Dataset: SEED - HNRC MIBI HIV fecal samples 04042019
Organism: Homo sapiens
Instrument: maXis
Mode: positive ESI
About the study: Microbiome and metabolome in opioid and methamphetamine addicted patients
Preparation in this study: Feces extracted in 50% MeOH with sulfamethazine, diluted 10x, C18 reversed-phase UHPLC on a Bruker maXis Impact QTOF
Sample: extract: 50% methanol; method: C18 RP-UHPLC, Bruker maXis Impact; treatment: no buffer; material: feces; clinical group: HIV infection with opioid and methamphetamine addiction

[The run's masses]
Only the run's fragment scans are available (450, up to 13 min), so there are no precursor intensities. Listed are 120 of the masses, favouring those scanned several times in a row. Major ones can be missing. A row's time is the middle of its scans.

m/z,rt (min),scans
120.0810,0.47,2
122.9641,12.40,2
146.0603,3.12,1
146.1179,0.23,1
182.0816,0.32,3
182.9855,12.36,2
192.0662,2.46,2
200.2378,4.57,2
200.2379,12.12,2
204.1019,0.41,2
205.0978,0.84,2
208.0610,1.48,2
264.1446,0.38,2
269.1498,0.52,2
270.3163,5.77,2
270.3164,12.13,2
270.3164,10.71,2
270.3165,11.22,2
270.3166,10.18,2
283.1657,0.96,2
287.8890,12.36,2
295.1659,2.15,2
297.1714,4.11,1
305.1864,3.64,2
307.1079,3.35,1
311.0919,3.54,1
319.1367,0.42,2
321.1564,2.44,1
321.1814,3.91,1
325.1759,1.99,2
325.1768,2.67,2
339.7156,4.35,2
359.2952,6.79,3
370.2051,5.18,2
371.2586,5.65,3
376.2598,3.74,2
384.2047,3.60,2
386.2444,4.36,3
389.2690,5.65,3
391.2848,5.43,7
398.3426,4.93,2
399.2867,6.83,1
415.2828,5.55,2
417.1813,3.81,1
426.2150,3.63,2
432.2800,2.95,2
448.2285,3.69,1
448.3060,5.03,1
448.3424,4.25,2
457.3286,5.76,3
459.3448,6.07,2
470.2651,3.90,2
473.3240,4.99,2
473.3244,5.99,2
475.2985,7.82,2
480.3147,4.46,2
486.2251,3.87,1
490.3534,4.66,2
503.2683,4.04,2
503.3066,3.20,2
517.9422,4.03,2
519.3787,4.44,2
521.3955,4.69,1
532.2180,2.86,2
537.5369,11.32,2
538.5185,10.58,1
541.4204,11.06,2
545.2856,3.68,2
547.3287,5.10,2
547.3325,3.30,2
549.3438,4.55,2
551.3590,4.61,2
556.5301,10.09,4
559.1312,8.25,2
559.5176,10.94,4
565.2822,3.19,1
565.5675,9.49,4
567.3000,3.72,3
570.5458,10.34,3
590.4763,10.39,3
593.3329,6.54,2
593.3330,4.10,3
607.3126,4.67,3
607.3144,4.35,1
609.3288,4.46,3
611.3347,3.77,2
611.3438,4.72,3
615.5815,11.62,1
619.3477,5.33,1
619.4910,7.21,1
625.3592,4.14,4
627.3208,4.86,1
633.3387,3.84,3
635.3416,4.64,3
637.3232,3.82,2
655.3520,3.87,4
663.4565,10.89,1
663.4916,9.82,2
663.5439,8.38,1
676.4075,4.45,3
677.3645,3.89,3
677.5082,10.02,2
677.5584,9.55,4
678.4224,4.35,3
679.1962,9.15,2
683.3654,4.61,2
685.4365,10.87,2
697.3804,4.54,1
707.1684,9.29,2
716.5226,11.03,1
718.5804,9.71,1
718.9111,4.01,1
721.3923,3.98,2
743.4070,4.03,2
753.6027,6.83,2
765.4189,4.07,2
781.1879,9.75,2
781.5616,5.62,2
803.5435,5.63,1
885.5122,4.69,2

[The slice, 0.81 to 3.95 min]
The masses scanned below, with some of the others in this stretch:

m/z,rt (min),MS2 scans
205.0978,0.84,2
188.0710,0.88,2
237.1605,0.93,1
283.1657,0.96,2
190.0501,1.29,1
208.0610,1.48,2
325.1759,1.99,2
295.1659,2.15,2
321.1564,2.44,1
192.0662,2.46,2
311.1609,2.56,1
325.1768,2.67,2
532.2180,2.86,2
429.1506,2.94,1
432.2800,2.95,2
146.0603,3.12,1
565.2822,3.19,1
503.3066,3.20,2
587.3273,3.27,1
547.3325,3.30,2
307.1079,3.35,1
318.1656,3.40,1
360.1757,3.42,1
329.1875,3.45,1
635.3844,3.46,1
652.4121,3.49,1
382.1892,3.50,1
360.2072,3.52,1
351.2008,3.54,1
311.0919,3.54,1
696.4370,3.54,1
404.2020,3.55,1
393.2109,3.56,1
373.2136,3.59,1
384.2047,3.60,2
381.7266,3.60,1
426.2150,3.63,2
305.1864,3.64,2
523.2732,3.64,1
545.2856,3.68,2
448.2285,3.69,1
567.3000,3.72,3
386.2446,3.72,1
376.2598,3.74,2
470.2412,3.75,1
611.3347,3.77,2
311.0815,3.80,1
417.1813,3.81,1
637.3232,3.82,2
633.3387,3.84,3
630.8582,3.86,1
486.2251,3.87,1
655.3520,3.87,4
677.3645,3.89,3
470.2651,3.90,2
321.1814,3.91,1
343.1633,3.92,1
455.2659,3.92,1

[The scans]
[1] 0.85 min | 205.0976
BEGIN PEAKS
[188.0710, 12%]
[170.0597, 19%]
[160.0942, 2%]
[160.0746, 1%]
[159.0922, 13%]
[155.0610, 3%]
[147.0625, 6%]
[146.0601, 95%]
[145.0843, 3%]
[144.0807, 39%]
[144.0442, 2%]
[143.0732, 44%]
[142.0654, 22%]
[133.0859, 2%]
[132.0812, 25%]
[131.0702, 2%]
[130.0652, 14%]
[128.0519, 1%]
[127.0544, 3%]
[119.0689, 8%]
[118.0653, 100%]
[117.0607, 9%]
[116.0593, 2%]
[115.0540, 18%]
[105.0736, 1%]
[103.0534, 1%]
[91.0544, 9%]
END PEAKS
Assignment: [M+H]+, C11H12N2O2, NC(Cc1c[nH]c2ccccc12)C(=O)O, Tryptophan [level 2].
Peak formulas, by exact mass:
188.0710: C11H10NO2+ (NH3 lost)
170.0597: C11H8NO+ (H2O + NH3 lost)
159.0922: C10H11N2+ tryptophan immonium
146.0601: C9H8NO+ (C2H5NO lost)
144.0807: C10H10N+ (CH3NO2 lost)
143.0732: C10H9N+•
142.0654: C10H8N+ (CH5NO2 lost)
132.0812: C9H10N+ (piece *Cc1c[nH]c2ccccc12)
130.0652: C9H8N+ indolylmethyl (quinolinium)
127.0544: C10H7+ (CH6N2O2 lost)
118.0653: C8H8N+ (piece *c1c[nH]c2ccccc12)
115.0540: C9H7+ (C2H6N2O2 lost)
91.0544: C7H7+

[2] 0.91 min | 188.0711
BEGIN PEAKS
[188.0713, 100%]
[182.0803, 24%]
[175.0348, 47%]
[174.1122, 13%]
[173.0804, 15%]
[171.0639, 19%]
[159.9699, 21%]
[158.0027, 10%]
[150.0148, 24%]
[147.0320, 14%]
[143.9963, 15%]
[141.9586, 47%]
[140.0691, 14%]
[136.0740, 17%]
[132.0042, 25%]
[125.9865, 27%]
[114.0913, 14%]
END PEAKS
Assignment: Appears at about the same time as scan 1, and the two masses fit one molecule, C11H12N2O2, as [M+H]+ there and [M+H-NH3]+ here. That would make the ion C11H10NO2+.

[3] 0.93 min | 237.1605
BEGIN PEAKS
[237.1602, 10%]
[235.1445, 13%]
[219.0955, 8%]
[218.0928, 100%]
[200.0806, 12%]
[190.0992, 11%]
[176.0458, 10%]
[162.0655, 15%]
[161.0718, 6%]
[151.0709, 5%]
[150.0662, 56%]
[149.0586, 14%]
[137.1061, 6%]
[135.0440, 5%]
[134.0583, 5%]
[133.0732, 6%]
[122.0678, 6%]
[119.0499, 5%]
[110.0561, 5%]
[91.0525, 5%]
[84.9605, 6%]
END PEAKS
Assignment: Best ion formula, uncertain: C13H21N2O2+. A better scan would help confirm this. Much of the strong signal is not assigned to this ion.

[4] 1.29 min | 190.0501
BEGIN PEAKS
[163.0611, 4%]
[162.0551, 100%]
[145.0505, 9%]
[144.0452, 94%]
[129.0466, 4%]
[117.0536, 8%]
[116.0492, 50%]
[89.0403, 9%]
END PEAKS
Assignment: [M+H]+ of Kynurenic acid (C10H7NO3); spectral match. C(=O)(O)c1cc(O)c2ccccc2n1.
Peak formulas, by exact mass:
162.0551: C9H8NO2+ (CO lost)
144.0452: C9H6NO+ (CH2O2 lost)
116.0492: C8H6N+ (C2H2O3 lost)

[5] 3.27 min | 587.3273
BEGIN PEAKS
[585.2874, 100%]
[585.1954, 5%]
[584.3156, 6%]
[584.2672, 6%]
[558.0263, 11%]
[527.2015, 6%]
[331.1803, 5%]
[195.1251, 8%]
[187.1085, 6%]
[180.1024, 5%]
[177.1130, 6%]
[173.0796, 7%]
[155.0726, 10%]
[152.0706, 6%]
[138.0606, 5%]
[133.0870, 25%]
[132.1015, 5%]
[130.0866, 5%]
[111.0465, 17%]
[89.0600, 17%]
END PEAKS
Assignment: Ion formula C26H51O14+; adduct and structure open. A better scan would help confirm this. Much of the strong signal is not assigned to this ion.

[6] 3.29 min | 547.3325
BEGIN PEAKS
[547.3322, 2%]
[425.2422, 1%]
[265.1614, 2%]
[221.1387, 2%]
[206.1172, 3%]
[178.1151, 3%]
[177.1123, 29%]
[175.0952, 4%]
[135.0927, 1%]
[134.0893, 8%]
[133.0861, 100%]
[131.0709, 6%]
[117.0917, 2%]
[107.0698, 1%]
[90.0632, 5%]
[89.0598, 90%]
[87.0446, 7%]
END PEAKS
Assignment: [M+H]+ of C24H50O13, probably dodecaethylene glycol, OCCOCCOCCOCCOCCOCCOCCOCCOCCOCCOCCOCCO. (p = 0.83). Likely class: Organooxygen compounds.
Chance of each structure for C24H50O13 [M+H]+:
83% dodecaethylene glycol, OCCOCCOCCOCCOCCOCCOCCOCCOCCOCCOCCOCCO
17% other
Peak formulas, by exact mass:
547.3322: precursor
177.1123: C8H17O4+ (piece *CCOCCOCCOCCO)
133.0861: C6H13O3+ (piece *CCOCCOCCO)
131.0709: C6H11O3+
89.0598: C4H9O2+ (piece *CCOCCO)
87.0446: C4H7O2+

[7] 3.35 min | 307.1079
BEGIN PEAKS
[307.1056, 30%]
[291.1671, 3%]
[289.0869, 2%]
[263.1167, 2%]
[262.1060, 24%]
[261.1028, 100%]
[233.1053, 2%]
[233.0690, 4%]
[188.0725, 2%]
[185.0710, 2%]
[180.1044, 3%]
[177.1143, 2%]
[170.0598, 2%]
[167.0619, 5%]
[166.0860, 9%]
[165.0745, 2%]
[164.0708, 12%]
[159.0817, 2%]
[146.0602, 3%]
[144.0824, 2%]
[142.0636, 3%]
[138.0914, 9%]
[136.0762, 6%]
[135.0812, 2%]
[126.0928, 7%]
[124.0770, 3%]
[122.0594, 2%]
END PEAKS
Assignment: Likely formula C18H14N2O3 ([M+H]+, ion C18H15N2O3+). A better scan would help confirm this. (p = 0.80).
Peak formulas, by exact mass:
307.1056: precursor
261.1028: C17H13N2O+ (CH2O2 lost)
164.0708: C9H10NO2+
136.0762: C8H10NO+

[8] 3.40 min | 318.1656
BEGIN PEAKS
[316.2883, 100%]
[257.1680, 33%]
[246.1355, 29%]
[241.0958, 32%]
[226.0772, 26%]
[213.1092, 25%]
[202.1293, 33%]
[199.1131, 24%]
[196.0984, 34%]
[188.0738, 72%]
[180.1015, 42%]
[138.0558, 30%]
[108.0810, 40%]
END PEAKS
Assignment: Best ion formula, uncertain: C13H24N3O6+. The call may need more than this one scan.

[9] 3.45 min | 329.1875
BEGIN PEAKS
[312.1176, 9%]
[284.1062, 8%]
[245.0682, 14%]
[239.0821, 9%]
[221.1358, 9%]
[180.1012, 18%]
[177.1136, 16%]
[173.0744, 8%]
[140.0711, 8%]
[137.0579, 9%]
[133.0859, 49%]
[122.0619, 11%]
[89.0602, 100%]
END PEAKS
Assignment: Fragments with one fitting formula: 140.0711 C7H10NO2+, 133.0859 C6H13O3+, 89.0602 C4H9O2+. Often a marker: 133.0859 (polyethylene glycol unit), 89.0602 (polyethylene glycol unit); isomers are possible. Formula: undetermined. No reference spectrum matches.

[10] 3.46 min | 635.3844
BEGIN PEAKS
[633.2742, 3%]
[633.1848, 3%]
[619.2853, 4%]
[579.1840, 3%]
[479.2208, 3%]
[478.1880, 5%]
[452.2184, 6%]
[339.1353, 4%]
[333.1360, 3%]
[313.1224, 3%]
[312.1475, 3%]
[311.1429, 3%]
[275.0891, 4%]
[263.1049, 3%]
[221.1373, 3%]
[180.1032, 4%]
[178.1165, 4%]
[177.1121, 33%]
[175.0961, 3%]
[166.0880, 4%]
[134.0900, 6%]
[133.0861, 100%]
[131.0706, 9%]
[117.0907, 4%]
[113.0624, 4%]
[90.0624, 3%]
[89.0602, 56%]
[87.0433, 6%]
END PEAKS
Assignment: [M+H]+ of C28H58O15, probably HO-PEG14-OH, OCCOCCOCCOCCOCCOCCOCCOCCOCCOCCOCCOCCOCCOCCO. (p = 0.79). Likely class: Organooxygen compounds.
Chance of each structure for C28H58O15 [M+H]+:
79% HO-PEG14-OH, OCCOCCOCCOCCOCCOCCOCCOCCOCCOCCOCCOCCOCCOCCO
21% other
Peak formulas, by exact mass:
177.1121: C8H17O4+ (piece *CCOCCOCCOCCO)
133.0861: C6H13O3+ (piece *CCOCCOCCO)
131.0706: C6H11O3+
89.0602: C4H9O2+ (piece *CCOCCO)
87.0433: C4H7O2+

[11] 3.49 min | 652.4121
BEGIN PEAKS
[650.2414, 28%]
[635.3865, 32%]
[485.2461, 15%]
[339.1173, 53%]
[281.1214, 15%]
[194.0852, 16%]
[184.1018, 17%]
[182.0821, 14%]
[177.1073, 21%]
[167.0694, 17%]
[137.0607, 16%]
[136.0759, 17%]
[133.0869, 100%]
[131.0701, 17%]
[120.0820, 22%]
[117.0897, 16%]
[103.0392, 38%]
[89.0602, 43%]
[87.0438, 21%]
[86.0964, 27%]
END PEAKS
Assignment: Appears at about the same time as scan 10, and the two masses fit one molecule, C28H58O15, as [M+H]+ there and [M+NH4]+ here. That would make the ion C28H62NO15+.
Peak formulas, by exact mass:
635.3865: C28H59O15+ (NH3 lost)
182.0821: C9H12NO3+
137.0607: C8H9O2+
133.0869: C6H13O3+
131.0701: C6H11O3+
103.0392: C4H7O3+
89.0602: C4H9O2+
87.0438: C4H7O2+

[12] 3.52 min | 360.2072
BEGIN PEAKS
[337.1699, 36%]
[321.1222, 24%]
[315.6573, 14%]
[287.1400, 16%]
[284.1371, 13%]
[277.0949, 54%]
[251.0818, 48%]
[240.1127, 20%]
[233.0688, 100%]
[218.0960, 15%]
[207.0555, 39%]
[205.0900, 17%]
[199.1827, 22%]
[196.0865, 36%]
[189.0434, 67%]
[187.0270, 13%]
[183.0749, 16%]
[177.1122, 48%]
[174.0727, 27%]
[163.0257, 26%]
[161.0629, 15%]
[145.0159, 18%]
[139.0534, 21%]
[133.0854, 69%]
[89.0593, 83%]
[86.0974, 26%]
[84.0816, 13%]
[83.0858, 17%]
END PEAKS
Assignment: Fragments with one fitting formula: 89.0593 C4H9O2+, 84.0816 C5H10N+, 83.0858 C6H11+. Often a marker: 89.0593 (polyethylene glycol unit); isomers are possible. Formula: undetermined. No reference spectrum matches.

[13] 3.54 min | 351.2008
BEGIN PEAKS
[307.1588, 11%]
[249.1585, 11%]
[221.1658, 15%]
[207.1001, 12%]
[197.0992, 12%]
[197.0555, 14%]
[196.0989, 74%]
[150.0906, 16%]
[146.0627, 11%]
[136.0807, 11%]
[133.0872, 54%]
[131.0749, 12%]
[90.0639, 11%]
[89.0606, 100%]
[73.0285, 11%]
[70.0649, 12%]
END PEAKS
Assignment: Fragments with one fitting formula: 89.0606 C4H9O2+, 73.0285 C3H5O2+, 70.0649 C4H8N+. Often a marker: 89.0606 (polyethylene glycol unit); isomers are possible. Formula: undetermined. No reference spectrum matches.

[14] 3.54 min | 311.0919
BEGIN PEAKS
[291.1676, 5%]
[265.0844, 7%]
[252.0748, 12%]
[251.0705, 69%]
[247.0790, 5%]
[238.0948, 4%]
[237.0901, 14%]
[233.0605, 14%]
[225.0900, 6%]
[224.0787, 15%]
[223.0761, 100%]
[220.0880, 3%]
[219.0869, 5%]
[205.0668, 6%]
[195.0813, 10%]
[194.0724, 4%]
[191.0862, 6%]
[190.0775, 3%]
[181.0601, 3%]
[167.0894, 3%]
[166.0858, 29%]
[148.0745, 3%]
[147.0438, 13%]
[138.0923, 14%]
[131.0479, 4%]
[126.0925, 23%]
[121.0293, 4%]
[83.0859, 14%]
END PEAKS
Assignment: Likely formula C18H14O5 ([M+H]+, ion C18H15O5+). (p = 0.88).
Peak formulas, by exact mass:
251.0705: C16H11O3+ (C2H4O2 lost)
233.0605: C16H9O2+ (C2H6O3 lost)
223.0761: C15H11O2+ (C3H4O3 lost)
195.0813: C14H11O+
191.0862: C15H11+
147.0438: C9H7O2+
121.0293: C7H5O2+

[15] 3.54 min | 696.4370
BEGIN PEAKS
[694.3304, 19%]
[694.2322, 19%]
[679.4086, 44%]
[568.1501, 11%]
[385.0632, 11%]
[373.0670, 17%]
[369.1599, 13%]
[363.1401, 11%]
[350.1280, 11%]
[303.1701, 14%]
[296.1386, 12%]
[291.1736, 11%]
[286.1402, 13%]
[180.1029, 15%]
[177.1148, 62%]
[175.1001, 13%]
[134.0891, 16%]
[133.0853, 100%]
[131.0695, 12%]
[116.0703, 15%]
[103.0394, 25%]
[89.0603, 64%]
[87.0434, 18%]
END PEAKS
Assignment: Best ion formula, uncertain: C30H66NO16+. (p = 0.80). Likely class: Organooxygen compounds.
Peak formulas, by exact mass:
291.1736: C21H23O+
180.1029: C10H14NO2+
177.1148: C11H15NO+•
175.1001: C11H13NO+•
133.0853: C6H13O3+
103.0394: C4H7O3+
89.0603: C4H9O2+
87.0434: C4H7O2+

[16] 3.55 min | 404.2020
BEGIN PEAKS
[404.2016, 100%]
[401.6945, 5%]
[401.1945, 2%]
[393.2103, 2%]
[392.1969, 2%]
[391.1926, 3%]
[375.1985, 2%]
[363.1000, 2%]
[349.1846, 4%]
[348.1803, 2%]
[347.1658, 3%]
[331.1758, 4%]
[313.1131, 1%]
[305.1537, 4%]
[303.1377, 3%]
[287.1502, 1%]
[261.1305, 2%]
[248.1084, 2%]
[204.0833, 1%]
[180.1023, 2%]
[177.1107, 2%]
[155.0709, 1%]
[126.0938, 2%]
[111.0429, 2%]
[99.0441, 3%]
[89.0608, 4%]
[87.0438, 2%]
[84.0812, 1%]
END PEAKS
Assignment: Fragments with one fitting formula: 155.0709 C8H11O3+, 99.0441 C5H7O2+, 87.0438 C4H7O2+, 84.0812 C5H10N+. Often a marker: 84.0812 (lysine or pipecolate immonium); isomers are possible. Formula: undetermined. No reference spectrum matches.

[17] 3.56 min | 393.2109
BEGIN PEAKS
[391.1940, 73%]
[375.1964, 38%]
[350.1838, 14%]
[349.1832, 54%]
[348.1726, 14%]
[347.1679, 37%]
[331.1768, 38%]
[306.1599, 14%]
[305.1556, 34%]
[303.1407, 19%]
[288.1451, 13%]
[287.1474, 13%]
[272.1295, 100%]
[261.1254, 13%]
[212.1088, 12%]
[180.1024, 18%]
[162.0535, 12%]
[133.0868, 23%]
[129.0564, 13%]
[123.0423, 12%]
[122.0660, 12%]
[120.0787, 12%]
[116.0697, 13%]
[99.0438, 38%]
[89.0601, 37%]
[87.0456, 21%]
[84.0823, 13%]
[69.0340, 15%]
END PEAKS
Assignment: Fragments with one fitting formula: 133.0868 C6H13O3+, 89.0601 C4H9O2+, 69.0340 C4H5O+. Often a marker: 133.0868 (polyethylene glycol unit), 89.0601 (polyethylene glycol unit); isomers are possible. Formula: undetermined. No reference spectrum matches.

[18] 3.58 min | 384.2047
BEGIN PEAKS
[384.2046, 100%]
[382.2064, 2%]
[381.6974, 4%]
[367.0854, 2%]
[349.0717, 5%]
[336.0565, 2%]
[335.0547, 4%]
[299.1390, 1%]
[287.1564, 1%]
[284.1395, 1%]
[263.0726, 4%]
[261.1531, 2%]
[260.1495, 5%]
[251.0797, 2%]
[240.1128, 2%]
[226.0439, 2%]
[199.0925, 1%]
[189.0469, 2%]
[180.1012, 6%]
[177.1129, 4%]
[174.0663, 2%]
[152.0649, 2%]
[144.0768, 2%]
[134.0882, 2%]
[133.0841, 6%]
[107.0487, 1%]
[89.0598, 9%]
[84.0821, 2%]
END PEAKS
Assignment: Best ion formula, uncertain: C23H27N3NaO+. A better scan would help confirm this.

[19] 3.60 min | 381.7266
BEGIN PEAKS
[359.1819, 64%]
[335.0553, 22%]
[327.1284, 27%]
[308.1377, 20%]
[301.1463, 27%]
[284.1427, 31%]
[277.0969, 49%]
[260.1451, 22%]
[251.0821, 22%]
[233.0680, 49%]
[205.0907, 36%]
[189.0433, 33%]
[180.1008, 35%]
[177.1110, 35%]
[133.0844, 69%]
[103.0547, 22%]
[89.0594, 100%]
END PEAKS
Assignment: Fragments with one fitting formula: 103.0547 C8H7+, 89.0594 C4H9O2+. Often a marker: 89.0594 (polyethylene glycol unit); isomers are possible. Formula: undetermined. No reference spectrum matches.

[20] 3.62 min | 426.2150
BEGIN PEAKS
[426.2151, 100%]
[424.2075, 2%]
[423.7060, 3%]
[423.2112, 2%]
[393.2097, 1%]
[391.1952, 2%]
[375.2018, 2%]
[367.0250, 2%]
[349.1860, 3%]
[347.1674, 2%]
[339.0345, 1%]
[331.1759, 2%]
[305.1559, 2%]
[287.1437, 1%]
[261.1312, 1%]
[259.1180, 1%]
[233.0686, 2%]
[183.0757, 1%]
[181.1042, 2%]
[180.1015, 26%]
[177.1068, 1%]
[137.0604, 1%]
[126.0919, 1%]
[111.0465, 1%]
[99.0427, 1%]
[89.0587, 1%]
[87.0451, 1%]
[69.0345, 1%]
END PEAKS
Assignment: Best ion formula, uncertain: C22H28N5O4+. A better scan would help confirm this. (p = 0.79).
Peak formulas, by exact mass:
426.2151: precursor
331.1759: C17H23N4O3+ (C5H5NO lost)
180.1015: C10H14NO2+
126.0919: C7H12NO+
87.0451: C4H7O2+

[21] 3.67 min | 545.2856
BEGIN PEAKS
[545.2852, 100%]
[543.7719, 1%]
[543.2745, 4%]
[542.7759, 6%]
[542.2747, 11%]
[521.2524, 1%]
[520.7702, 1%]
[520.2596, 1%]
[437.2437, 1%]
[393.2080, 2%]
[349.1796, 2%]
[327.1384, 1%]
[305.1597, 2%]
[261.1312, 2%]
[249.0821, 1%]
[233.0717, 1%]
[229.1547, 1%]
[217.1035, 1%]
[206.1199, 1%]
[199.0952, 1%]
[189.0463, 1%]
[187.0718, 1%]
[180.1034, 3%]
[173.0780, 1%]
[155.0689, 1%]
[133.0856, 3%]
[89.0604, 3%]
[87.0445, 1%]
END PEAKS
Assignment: Fragments with one fitting formula: 89.0604 C4H9O2+, 87.0445 C4H7O2+. Often a marker: 89.0604 (polyethylene glycol unit); isomers are possible. Formula: undetermined. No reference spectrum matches.

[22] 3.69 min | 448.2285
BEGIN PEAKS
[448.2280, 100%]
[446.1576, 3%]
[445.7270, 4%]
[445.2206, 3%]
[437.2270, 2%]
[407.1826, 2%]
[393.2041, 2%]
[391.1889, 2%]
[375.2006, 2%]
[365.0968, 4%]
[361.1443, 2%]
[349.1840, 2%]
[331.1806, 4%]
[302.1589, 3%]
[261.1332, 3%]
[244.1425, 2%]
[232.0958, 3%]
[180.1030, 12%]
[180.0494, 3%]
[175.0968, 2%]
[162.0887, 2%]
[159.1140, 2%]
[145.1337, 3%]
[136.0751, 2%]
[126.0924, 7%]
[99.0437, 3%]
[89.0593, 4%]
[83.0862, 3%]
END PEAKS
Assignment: Fragments with one fitting formula: 145.1337 C7H17N2O+, 89.0593 C4H9O2+, 83.0862 C6H11+. Often a marker: 89.0593 (polyethylene glycol unit); isomers are possible. Formula: undetermined. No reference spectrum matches.

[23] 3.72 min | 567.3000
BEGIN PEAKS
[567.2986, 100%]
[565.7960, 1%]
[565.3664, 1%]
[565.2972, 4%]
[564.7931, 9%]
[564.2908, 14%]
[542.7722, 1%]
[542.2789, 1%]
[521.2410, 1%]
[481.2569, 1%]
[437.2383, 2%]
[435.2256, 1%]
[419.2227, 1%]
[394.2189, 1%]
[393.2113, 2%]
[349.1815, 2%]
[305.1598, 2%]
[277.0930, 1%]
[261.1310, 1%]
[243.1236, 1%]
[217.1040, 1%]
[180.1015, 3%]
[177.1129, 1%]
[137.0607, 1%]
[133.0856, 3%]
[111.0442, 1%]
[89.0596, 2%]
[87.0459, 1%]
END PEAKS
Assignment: Fragments with one fitting formula: 111.0442 C6H7O2+, 89.0596 C4H9O2+. Formula: undetermined. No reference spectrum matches.

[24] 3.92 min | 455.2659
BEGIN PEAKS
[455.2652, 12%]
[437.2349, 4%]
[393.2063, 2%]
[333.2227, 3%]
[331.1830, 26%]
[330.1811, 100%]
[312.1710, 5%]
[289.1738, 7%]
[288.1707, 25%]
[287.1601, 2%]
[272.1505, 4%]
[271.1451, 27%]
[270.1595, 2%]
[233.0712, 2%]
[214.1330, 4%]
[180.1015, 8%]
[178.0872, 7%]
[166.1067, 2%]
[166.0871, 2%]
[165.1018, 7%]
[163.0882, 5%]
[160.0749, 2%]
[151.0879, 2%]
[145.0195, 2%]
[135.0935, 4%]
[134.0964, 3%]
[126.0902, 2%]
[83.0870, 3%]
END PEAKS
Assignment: Ion formula C25H35N4O4+; adduct and structure open. (p = 0.91).
Peak formulas, by exact mass:
455.2652: precursor
330.1811: C18H24N3O3+
312.1710: C18H22N3O2+
288.1707: C16H22N3O2+
271.1451: C16H19N2O2+
180.1015: C10H14NO2+
178.0872: C10H12NO2+
165.1018: C9H13N2O+

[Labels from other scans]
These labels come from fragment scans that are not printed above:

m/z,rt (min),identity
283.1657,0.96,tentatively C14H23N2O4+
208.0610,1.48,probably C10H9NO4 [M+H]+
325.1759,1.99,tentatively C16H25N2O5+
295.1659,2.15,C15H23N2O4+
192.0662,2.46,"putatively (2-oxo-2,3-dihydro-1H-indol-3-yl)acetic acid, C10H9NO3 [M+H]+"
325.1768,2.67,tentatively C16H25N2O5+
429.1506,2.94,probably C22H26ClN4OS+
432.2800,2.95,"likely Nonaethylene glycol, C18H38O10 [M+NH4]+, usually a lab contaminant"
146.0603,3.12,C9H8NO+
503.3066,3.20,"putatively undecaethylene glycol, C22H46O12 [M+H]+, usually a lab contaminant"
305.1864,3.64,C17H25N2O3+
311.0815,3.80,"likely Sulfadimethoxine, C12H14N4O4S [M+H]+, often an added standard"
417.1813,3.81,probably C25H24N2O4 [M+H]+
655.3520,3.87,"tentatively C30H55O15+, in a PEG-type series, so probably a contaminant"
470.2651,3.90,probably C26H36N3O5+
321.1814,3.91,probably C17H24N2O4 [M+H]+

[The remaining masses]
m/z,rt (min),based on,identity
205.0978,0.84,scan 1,"putatively Tryptophan, C11H12N2O2 [M+H]+"
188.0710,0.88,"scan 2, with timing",probably [M+H-NH3]+ of the molecule that gives 205.0978 (putatively Tryptophan)
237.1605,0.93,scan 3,tentatively C13H21N2O2+ (the spectrum may be mixed)
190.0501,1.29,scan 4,"putatively Kynurenic acid, C10H7NO3 [M+H]+"
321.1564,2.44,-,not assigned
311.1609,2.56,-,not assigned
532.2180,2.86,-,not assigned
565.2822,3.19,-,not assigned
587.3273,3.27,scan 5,probably C26H51O14+ (the spectrum may be mixed)
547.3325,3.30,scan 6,"likely dodecaethylene glycol, C24H50O13 [M+H]+, usually a lab contaminant"
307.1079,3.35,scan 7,probably C18H14N2O3 [M+H]+
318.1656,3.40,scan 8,tentatively C13H24N3O6+
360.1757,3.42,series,"probably an ethoxylated polymer, one of a series 44.026 Da apart in neutral mass"
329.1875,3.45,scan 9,not assigned
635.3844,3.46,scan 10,"likely HO-PEG14-OH, C28H58O15 [M+H]+, usually a lab contaminant"
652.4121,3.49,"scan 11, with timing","probably [M+NH4]+ of the molecule that gives 635.3844 (likely HO-PEG14-OH), usually a lab contaminant"
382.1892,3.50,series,"probably an ethoxylated polymer, one of a series 44.026 Da apart in neutral mass"
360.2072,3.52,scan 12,not assigned
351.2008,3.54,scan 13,not assigned
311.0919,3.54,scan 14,probably C18H14O5 [M+H]+
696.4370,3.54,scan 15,tentatively C30H66NO16+
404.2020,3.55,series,"probably an ethoxylated polymer, one of a series 44.026 Da apart in neutral mass"
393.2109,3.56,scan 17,not assigned
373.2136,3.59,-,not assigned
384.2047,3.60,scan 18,tentatively C23H27N3NaO+
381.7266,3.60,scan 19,not assigned
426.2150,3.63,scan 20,tentatively C22H28N5O4+
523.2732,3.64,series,"probably an ethoxylated polymer, one of a series 44.026 Da apart in neutral mass"
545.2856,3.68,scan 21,not assigned
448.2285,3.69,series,"probably an ethoxylated polymer, one of a series 44.026 Da apart in neutral mass"
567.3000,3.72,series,"probably an ethoxylated polymer, one of a series 44.026 Da apart in neutral mass"
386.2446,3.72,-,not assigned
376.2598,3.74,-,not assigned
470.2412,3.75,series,"probably an ethoxylated polymer, one of a series 44.026 Da apart in neutral mass"
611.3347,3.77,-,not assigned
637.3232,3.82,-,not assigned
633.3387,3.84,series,"probably an ethoxylated polymer, one of a series 44.026 Da apart in neutral mass"
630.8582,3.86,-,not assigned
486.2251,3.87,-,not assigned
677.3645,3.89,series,"probably an ethoxylated polymer, one of a series 44.026 Da apart in neutral mass"
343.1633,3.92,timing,probably [M+Na]+ of the molecule that gives 321.1814 (C17H24N2O4)
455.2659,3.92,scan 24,C25H35N4O4+

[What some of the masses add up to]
- At 0.84 min, 2 masses probably come from one molecule, putatively Tryptophan (C11H12N2O2): 205.0978 [M+H]+ and 188.0710 [M+H-NH3]+.
- At 3.46 min, 2 masses probably come from one molecule, likely HO-PEG14-OH (C28H58O15), usually a lab contaminant: 635.3844 [M+H]+ and 652.4121 [M+NH4]+.
- At 3.91 min, 2 masses probably come from one molecule, C17H24N2O4: 321.1814 [M+H]+ and 343.1633 [M+Na]+.